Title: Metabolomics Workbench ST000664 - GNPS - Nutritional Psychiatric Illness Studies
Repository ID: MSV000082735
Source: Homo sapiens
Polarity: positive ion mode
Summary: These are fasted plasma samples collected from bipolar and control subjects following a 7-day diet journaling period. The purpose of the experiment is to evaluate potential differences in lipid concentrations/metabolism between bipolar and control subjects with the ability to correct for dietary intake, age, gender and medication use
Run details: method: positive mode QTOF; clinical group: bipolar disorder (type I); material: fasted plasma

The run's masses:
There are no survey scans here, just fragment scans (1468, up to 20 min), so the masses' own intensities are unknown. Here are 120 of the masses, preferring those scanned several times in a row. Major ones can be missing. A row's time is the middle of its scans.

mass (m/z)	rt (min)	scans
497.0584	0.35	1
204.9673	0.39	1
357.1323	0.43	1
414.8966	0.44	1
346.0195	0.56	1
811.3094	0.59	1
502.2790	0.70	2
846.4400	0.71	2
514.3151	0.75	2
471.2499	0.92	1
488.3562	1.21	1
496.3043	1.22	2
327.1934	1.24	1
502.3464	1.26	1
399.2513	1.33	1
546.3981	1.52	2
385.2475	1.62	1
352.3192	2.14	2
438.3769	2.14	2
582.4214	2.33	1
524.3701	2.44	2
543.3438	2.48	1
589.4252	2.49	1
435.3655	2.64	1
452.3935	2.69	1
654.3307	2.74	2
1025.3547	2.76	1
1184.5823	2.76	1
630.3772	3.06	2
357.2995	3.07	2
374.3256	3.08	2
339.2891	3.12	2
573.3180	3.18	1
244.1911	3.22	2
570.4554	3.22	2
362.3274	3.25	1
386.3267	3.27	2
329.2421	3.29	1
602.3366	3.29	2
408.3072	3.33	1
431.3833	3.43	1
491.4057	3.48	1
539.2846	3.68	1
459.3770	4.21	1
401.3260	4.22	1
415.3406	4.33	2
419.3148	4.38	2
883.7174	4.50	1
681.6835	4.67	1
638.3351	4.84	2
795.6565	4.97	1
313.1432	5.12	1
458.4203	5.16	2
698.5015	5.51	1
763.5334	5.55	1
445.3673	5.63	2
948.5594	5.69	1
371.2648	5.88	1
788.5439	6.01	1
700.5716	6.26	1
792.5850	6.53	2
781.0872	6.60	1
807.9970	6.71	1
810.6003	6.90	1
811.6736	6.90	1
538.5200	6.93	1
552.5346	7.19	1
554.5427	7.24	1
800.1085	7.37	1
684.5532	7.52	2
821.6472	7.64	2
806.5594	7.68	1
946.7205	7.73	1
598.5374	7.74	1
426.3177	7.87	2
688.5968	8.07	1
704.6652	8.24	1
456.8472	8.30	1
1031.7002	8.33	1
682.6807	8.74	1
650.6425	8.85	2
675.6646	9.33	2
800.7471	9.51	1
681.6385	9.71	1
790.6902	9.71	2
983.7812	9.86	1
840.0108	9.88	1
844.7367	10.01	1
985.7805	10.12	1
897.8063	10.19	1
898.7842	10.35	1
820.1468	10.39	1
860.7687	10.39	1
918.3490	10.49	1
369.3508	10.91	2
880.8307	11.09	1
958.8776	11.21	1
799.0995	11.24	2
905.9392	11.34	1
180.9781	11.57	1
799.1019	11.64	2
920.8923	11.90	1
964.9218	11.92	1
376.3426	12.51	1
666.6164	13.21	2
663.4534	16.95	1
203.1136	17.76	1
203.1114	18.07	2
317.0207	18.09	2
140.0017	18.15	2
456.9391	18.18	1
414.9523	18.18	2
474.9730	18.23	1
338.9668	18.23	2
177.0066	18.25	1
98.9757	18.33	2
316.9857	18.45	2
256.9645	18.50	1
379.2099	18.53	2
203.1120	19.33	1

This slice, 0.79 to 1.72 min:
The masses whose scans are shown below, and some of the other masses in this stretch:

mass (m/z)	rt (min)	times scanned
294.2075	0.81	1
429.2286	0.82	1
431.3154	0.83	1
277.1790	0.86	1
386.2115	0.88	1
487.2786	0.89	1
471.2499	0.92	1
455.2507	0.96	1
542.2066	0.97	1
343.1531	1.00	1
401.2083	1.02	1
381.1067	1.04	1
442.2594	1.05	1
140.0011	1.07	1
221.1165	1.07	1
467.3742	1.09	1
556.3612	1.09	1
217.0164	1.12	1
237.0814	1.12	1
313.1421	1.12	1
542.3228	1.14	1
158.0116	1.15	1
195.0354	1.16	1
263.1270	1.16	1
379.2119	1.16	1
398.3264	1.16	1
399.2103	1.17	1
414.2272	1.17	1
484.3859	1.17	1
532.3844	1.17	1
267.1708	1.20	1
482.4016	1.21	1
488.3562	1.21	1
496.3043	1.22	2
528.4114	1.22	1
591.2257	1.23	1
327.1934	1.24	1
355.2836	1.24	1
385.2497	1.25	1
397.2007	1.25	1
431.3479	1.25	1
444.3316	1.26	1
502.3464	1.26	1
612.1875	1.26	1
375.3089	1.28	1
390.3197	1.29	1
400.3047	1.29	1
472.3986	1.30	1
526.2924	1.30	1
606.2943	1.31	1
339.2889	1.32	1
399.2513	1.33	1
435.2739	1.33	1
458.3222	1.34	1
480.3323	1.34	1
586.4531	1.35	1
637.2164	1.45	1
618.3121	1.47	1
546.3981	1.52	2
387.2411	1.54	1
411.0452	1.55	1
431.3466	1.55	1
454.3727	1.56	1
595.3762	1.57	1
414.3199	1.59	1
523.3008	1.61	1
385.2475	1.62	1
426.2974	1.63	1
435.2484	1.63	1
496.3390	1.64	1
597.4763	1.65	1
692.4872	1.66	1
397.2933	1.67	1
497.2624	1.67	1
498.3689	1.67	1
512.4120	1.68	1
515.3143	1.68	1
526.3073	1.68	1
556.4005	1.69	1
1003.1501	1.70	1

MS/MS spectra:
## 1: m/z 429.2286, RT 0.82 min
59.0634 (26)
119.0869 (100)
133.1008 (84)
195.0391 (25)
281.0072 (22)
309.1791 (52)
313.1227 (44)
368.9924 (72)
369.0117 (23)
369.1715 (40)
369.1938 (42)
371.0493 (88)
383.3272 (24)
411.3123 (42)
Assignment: Ion formula probably C25H33O6+. This scan alone may not settle the call.

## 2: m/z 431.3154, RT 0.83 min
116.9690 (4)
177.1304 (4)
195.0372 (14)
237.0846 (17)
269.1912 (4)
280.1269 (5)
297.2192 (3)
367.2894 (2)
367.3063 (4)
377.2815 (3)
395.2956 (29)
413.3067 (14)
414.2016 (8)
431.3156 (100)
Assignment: Composition C27H43O4+; not identified further. This scan alone may not settle the call.

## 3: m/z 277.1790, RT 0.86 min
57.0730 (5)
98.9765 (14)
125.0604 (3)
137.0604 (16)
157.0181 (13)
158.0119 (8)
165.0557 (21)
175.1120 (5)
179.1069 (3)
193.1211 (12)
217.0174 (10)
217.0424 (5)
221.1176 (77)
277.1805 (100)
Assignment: Likely formula C17H24O3 ([M+H]+, ion C17H25O3+). (p = 0.86).
Peak formulas, by exact mass:
  125.0604 C7H9O2+ loss of C10H16O
  137.0604 C8H9O2+ loss of C9H16O
  165.0557 C9H9O3+ loss of C8H16
  175.1120 C12H15O+ loss of C5H10O2
  221.1176 C13H17O3+ loss of C4H8
  277.1805 precursor

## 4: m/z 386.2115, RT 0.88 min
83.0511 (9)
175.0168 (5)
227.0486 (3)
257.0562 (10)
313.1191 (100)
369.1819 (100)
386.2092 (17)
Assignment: Ion formula probably C19H33NO5P+. (p = 0.57).
Peak formulas, by exact mass:
  175.0168 C6H8O4P+
  313.1191 C15H22O5P+ loss of C4H11N
  369.1819 C19H30O5P+ loss of NH3
  386.2092 precursor

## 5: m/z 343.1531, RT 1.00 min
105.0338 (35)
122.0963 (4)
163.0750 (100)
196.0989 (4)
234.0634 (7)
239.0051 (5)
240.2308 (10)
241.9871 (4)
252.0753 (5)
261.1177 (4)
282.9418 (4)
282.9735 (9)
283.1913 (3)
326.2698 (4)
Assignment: Tentatively Di(propylene glycol) dibenzoate, CC(COCC(C)OC(=O)c1ccccc1)OC(=O)c1ccccc1 (C20H22O5, [M+H]+). This scan alone may not settle the call. (p = 0.57).
Candidates for C20H22O5 [M+H]+, with the chance of each:
  Di(propylene glycol) dibenzoate, CC(COCC(C)OC(=O)c1ccccc1)OC(=O)c1ccccc1: 57%
  2-(2-benzoyloxypropoxy)propyl benzoate, CC(COC(=O)c1ccccc1)OCC(C)OC(=O)c1ccccc1: 10%
  3-(3-benzoyloxypropoxy)propyl benzoate, O=C(OCCCOCCCOC(=O)c1ccccc1)c1ccccc1: 9%
  2-(1-benzoyloxypropan-2-yloxy)propyl benzoate, CC(COC(=O)c1ccccc1)OC(C)COC(=O)c1ccccc1: 8%
  not listed: 16%
Peak formulas, by exact mass:
  105.0338 C7H5O+
  163.0750 C10H11O2+ loss of C10H12O3

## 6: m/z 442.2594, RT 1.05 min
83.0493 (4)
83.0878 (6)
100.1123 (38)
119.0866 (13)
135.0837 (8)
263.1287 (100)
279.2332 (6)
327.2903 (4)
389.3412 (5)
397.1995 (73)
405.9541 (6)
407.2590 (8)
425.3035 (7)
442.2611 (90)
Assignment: Tentative formulas, best first: C26H36NO5+, score 0.23. Fragments with one fitting formula: 119.0866 C9H11+, 100.1123 C6H14N+.

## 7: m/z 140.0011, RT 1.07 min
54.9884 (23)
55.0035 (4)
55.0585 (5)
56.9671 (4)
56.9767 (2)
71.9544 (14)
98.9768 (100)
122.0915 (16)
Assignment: Likely inorganic or metal-containing ion. (p = 0.80)

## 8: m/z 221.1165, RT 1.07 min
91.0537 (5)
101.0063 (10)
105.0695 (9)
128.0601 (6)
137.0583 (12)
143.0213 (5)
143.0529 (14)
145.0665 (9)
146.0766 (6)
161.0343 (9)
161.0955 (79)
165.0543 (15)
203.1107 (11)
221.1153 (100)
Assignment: Tentative formulas, best first: C13H17O3+, score 0.39. Neutral losses: C4H8 to 165.0543, C2H4O2 to 161.0955.

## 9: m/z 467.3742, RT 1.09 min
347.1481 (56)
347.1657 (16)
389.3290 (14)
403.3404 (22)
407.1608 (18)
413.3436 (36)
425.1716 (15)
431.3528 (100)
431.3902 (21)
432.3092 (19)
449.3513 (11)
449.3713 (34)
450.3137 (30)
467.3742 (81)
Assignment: Ion formula probably C28H51O5+. This scan alone may not settle the call.

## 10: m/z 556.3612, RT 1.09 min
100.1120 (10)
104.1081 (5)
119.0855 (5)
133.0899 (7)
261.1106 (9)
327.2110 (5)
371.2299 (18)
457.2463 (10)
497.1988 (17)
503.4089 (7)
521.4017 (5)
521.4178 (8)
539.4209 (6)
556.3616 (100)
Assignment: Ion formula probably C33H50NO6+. This spectrum alone may not be enough to confirm it.

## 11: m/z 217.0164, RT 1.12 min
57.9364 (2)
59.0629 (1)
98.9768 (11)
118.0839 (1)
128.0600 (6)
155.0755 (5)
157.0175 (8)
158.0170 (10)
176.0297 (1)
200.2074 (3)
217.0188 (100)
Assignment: Likely iron adduct ion: FeC10H11NO+. (p = 0.55)

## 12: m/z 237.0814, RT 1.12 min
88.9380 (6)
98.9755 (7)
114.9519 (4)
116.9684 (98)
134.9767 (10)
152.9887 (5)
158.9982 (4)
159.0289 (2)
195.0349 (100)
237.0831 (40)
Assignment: Likely inorganic or metal-containing ion. (p = 0.93)

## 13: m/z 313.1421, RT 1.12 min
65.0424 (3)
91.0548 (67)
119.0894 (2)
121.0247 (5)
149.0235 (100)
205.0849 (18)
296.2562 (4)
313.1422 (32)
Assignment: [M+H]+ of C19H20O4; probably Benzyl butyl phthalate, CCCCOC(=O)c1ccccc1C(=O)OCc1ccccc1 or a near isomer. (p = 0.81).
Candidates for C19H20O4 [M+H]+, with the chance of each:
  Benzyl butyl phthalate, CCCCOC(=O)c1ccccc1C(=O)OCc1ccccc1: 46%
  not listed: 54%
Peak formulas, by exact mass:
  91.0548 C7H7+
  149.0235 C8H5O3+ loss of C11H16O
  313.1422 precursor

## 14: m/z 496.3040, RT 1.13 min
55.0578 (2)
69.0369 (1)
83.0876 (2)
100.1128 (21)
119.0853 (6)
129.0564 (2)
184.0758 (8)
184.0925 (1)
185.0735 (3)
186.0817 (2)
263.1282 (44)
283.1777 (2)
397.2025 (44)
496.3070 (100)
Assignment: Tentative formulas, best first: C23H47NO8P+, score 0.15. Fragments with one fitting formula: 119.0853 C9H11+, 100.1128 C6H14N+.

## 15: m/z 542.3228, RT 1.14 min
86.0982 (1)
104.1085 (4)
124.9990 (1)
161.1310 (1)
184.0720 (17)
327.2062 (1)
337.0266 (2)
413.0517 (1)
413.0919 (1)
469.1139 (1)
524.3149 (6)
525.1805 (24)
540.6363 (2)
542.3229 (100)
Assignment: Composition C28H49NO7P+; not identified further. This scan alone may not settle the call.

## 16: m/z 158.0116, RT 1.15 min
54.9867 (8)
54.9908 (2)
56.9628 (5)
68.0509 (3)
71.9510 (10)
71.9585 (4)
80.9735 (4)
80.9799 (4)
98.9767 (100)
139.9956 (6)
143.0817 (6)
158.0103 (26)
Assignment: Likely inorganic or metal-containing ion. (p = 0.80)

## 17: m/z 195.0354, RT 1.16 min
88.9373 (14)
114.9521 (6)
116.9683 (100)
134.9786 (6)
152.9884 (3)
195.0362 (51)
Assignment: Likely inorganic or metal-containing ion. (p = 0.80)

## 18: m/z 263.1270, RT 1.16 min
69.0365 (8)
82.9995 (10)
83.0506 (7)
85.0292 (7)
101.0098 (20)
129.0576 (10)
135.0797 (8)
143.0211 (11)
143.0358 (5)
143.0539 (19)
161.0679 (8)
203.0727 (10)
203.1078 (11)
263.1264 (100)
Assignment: Neutral losses: C2H4O2 to 203.1078. Fragments with one fitting formula: 85.0292 C4H5O2+.

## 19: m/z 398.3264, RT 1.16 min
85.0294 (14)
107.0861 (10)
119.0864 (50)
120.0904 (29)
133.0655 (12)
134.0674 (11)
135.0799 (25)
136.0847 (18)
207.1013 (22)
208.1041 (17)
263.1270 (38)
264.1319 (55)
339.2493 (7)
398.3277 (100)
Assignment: Ion formula probably C23H44NO4+.

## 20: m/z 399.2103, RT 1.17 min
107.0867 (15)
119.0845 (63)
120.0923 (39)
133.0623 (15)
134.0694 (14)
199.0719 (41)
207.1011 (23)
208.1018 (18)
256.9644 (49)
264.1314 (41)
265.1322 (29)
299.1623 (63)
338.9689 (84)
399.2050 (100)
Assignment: Fragments with one fitting formula: 107.0867 C8H11+.

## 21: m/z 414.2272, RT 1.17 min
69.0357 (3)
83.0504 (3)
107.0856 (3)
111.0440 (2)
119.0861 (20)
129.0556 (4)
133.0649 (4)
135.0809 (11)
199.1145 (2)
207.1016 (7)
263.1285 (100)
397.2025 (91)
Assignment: Likely formula C24H28O5 ([M+NH4]+, ion C24H32NO5+). (p = 0.85).
Peak formulas, by exact mass:
  119.0861 C9H11+
  133.0649 C9H9O+
  135.0809 C9H11O+
  207.1016 C12H15O3+
  263.1285 C15H19O4+ loss of C9H13NO
  397.2025 C24H29O5+ loss of NH3

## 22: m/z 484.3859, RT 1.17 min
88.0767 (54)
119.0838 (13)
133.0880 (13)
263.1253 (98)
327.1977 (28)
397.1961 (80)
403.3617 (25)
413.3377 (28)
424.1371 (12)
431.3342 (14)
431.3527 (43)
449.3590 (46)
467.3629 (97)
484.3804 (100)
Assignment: Neutral losses: NH3 to 467.3629. Fragments with one fitting formula: 88.0767 C4H10NO+.

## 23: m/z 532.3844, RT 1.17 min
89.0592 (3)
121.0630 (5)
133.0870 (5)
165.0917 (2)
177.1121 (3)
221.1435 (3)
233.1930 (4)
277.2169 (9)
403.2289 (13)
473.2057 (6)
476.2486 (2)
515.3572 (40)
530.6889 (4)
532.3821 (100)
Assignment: Likely CC(C)(C)CC(C)(C)c1ccc(OCCOCCOCCOCCOCCOCCOCCO)cc1 (C28H50O8, [M+NH4]+). (p = 0.72). Class: Benzene and substituted derivatives.
Candidates for C28H50O8 [M+NH4]+, with the chance of each:
  CC(C)(C)CC(C)(C)c1ccc(OCCOCCOCCOCCOCCOCCOCCO)cc1: 72%
  CCCCCC(C)(C)c1ccc(OCCOCCOCCOCCOCCOCCOCCO)cc1: 3%
  not listed: 25%
Peak formulas, by exact mass:
  165.0917 C10H13O2+
  277.2169 C18H29O2+ (*CCOCCOc1ccc(C(C)(C)CC(C)(C)C)cc1)
  515.3572 C28H51O8+ loss of NH3
  532.3821 precursor

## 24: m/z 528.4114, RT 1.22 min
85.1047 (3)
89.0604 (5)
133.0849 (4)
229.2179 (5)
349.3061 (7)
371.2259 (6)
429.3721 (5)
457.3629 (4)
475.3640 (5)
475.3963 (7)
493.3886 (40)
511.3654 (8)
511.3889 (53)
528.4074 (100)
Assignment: Neutral losses: NH3 to 511.3889. Fragments with one fitting formula: 89.0604 C4H9O2+.

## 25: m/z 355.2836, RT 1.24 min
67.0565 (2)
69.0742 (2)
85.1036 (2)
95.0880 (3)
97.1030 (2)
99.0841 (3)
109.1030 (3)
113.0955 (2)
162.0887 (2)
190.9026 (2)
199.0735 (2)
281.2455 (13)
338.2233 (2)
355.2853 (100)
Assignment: Composition C21H39O4+; not identified further.

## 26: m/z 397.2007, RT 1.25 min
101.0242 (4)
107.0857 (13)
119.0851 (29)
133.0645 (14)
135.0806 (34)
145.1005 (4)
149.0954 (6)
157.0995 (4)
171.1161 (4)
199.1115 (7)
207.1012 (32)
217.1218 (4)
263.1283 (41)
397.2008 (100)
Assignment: Comes out with scan 21, and the two masses fit one molecule, C24H28O5, as [M+NH4]+ there and [M+H]+ here. So this ion is probably C24H29O5+.
Candidates for C24H30O6 [M+H-H2O]+, with the chance of each:
  Dimethyldibenzylidene sorbitol, Cc1ccc(C2OC3COC(c4ccc(C)c(C)c4)OC3C(C(O)CO)O2)cc1C: 10%
  Cc1cc(C)cc(C2OC3COC(c4cc(C)cc(C)c4)OC3C(C(O)CO)O2)c1: 3%
  not listed: 87%
Peak formulas, by exact mass:
  101.0242 C4H5O3+
  107.0857 C8H11+
  119.0851 C9H11+
  133.0645 C9H9O+
  135.0806 C9H11O+
  145.1005 C11H13+
  199.1115 C14H15O+ loss of C10H14O4
  207.1012 C12H15O3+ loss of C12H14O2
  217.1218 C14H17O2+ loss of C10H12O3
  263.1283 C15H19O4+ loss of C9H10O
  397.2008 precursor

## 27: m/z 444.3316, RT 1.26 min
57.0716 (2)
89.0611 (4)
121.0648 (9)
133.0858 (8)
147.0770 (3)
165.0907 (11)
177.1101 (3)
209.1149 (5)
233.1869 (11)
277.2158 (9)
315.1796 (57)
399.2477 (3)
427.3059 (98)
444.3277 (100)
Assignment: Tentative formulas, best first: C24H46NO6+, score 0.88. Top candidate: [M+NH4]+ of C24H42O6. Under C24H46NO6+: fragments: 427.3059 C24H43O6+, 315.1796 C16H27O6+, 165.0907 C10H13O2+, 121.0648 C8H9O+. Neutral losses: NH3 to 427.3059.

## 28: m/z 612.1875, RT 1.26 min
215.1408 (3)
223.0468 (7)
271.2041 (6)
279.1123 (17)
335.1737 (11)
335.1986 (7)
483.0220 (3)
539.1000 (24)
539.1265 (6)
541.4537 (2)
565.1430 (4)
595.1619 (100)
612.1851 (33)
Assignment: Tentative formulas, best first: C22H34N3O17+, score 0.61. Under C22H34N3O17+: peaks explained: 595.1619 C22H31N2O17+, 539.1265 C20H27O17+, 539.1000 C18H23N2O17+, 335.1986 C18H27N2O4+, 279.1123 C17H15N2O2+, 271.2041 C14H27N2O3+, 223.0468 C7H11O8+. Neutral losses: NH3 to 595.1619.

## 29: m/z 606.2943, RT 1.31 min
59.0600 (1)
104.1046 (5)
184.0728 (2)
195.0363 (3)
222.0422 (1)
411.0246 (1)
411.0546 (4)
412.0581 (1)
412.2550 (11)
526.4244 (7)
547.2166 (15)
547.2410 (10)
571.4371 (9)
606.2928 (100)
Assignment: Ion formula probably C30H50KNO7P+. Another ion of the same compound would help confirm this.

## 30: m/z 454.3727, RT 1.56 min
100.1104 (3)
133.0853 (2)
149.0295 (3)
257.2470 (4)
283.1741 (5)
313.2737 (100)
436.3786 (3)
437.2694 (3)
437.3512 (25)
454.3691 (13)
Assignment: Ion formula probably C23H52NO7+. Much of the strong signal is not assigned to this ion.

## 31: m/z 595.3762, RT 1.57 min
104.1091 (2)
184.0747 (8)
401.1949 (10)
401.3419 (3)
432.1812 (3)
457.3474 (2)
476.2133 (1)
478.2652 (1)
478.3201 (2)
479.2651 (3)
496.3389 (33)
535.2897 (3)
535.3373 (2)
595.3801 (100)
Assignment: Ion formula probably C31H56NaO9+. Another ion of the same compound would help confirm this. (p = 0.51).
Peak formulas, by exact mass:
  479.2651 C24H40NaO8+ loss of C7H16O
  595.3801 precursor

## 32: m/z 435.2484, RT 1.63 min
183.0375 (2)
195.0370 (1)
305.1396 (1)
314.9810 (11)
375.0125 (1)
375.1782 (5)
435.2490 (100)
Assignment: Composition C23H40KO5+; not identified further. Another ion of the same compound would help confirm this.

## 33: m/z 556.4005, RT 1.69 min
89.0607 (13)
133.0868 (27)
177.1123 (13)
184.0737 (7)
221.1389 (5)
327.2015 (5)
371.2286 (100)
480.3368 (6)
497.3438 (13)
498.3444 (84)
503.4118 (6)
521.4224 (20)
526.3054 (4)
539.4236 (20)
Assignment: Fragments with one fitting formula: 133.0868 C6H13O3+, 89.0607 C4H9O2+. Often a marker: 133.0868 (polyethylene glycol unit); isomers are possible.

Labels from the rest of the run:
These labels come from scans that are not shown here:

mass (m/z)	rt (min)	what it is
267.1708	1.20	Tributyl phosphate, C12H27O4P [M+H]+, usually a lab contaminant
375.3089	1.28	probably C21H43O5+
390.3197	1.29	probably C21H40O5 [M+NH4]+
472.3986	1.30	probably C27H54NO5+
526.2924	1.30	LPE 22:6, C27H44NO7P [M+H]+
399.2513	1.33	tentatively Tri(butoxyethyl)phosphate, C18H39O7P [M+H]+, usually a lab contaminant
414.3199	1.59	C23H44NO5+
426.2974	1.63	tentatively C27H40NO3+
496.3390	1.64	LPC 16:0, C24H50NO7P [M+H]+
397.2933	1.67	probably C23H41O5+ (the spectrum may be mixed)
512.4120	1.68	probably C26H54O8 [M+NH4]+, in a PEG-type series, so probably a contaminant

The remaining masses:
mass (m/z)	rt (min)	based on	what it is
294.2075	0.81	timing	probably [M+NH4]+ of the molecule that gives 277.1790 (C17H24O3)
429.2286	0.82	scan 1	tentatively C25H33O6+
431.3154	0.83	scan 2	probably C27H43O4+
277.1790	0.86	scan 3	probably C17H24O3 [M+H]+
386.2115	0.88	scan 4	tentatively C19H33NO5P+
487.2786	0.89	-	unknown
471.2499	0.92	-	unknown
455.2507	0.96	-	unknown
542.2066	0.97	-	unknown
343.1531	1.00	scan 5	tentatively Di(propylene glycol) dibenzoate, C20H22O5 [M+H]+, usually a lab contaminant
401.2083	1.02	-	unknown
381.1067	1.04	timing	probably [M+K]+ of the molecule that gives 343.1531 (tentatively Di(propylene glycol) dibenzoate), usually a lab contaminant
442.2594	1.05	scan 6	unknown
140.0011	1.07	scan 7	probably an inorganic or metal-containing ion
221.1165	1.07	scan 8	unknown
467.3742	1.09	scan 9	tentatively C28H51O5+
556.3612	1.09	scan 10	tentatively C33H50NO6+
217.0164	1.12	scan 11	probably an iron adduct ion
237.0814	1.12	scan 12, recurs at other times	probably an inorganic or metal-containing ion (perhaps background, or a peak's tail)
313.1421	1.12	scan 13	likely Benzyl butyl phthalate or an isomer, C19H20O4 [M+H]+, usually a lab contaminant
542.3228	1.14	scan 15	probably C28H49NO7P+
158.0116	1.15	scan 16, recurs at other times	probably an inorganic or metal-containing ion (perhaps background, or a peak's tail)
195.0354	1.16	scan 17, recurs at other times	probably an inorganic or metal-containing ion (perhaps background, or a peak's tail)
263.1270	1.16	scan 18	unknown
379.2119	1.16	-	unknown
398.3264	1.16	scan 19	tentatively C23H44NO4+
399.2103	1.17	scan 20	unknown
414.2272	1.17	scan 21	probably C24H28O5 [M+NH4]+
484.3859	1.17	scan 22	unknown
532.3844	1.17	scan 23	likely CC(C)(C)CC(C)(C)c1ccc(OCCOCCOCCOCCOCCOCCOCCO)cc1, C28H50O8 [M+NH4]+, usually a lab contaminant
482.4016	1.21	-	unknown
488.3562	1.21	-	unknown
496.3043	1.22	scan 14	unknown
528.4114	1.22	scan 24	unknown
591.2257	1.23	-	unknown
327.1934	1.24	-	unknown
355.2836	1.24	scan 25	probably C21H39O4+
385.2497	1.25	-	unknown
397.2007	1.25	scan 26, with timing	probably [M+H]+ of the molecule that gives 414.2272 (C24H28O5)
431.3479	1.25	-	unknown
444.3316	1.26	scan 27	unknown
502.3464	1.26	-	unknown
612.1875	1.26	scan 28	unknown
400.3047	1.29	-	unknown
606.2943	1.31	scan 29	tentatively C30H50KNO7P+
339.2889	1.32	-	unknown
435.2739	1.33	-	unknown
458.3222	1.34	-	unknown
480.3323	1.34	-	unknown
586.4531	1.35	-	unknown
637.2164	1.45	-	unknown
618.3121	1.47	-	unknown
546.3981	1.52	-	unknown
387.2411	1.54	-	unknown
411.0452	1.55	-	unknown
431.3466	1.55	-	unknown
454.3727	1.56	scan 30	tentatively C23H52NO7+ (the spectrum may be mixed)
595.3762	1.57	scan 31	tentatively C31H56NaO9+
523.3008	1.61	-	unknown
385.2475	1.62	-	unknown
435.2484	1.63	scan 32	probably C23H40KO5+
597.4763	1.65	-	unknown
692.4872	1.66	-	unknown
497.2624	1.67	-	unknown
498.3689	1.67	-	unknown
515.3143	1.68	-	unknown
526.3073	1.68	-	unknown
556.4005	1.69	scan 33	unknown
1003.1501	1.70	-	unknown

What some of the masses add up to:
- At 0.86 min, 2 masses probably come from one molecule, C17H24O3: 277.1790 [M+H]+ and 294.2075 [M+NH4]+.
- At 1.00 min, 2 masses probably come from one molecule, tentatively Di(propylene glycol) dibenzoate (C20H22O5), usually a lab contaminant: 343.1531 [M+H]+ and 381.1067 [M+K]+.
- At 1.17 min, 2 masses probably come from one molecule, C24H28O5: 414.2272 [M+NH4]+ and 397.2007 [M+H]+.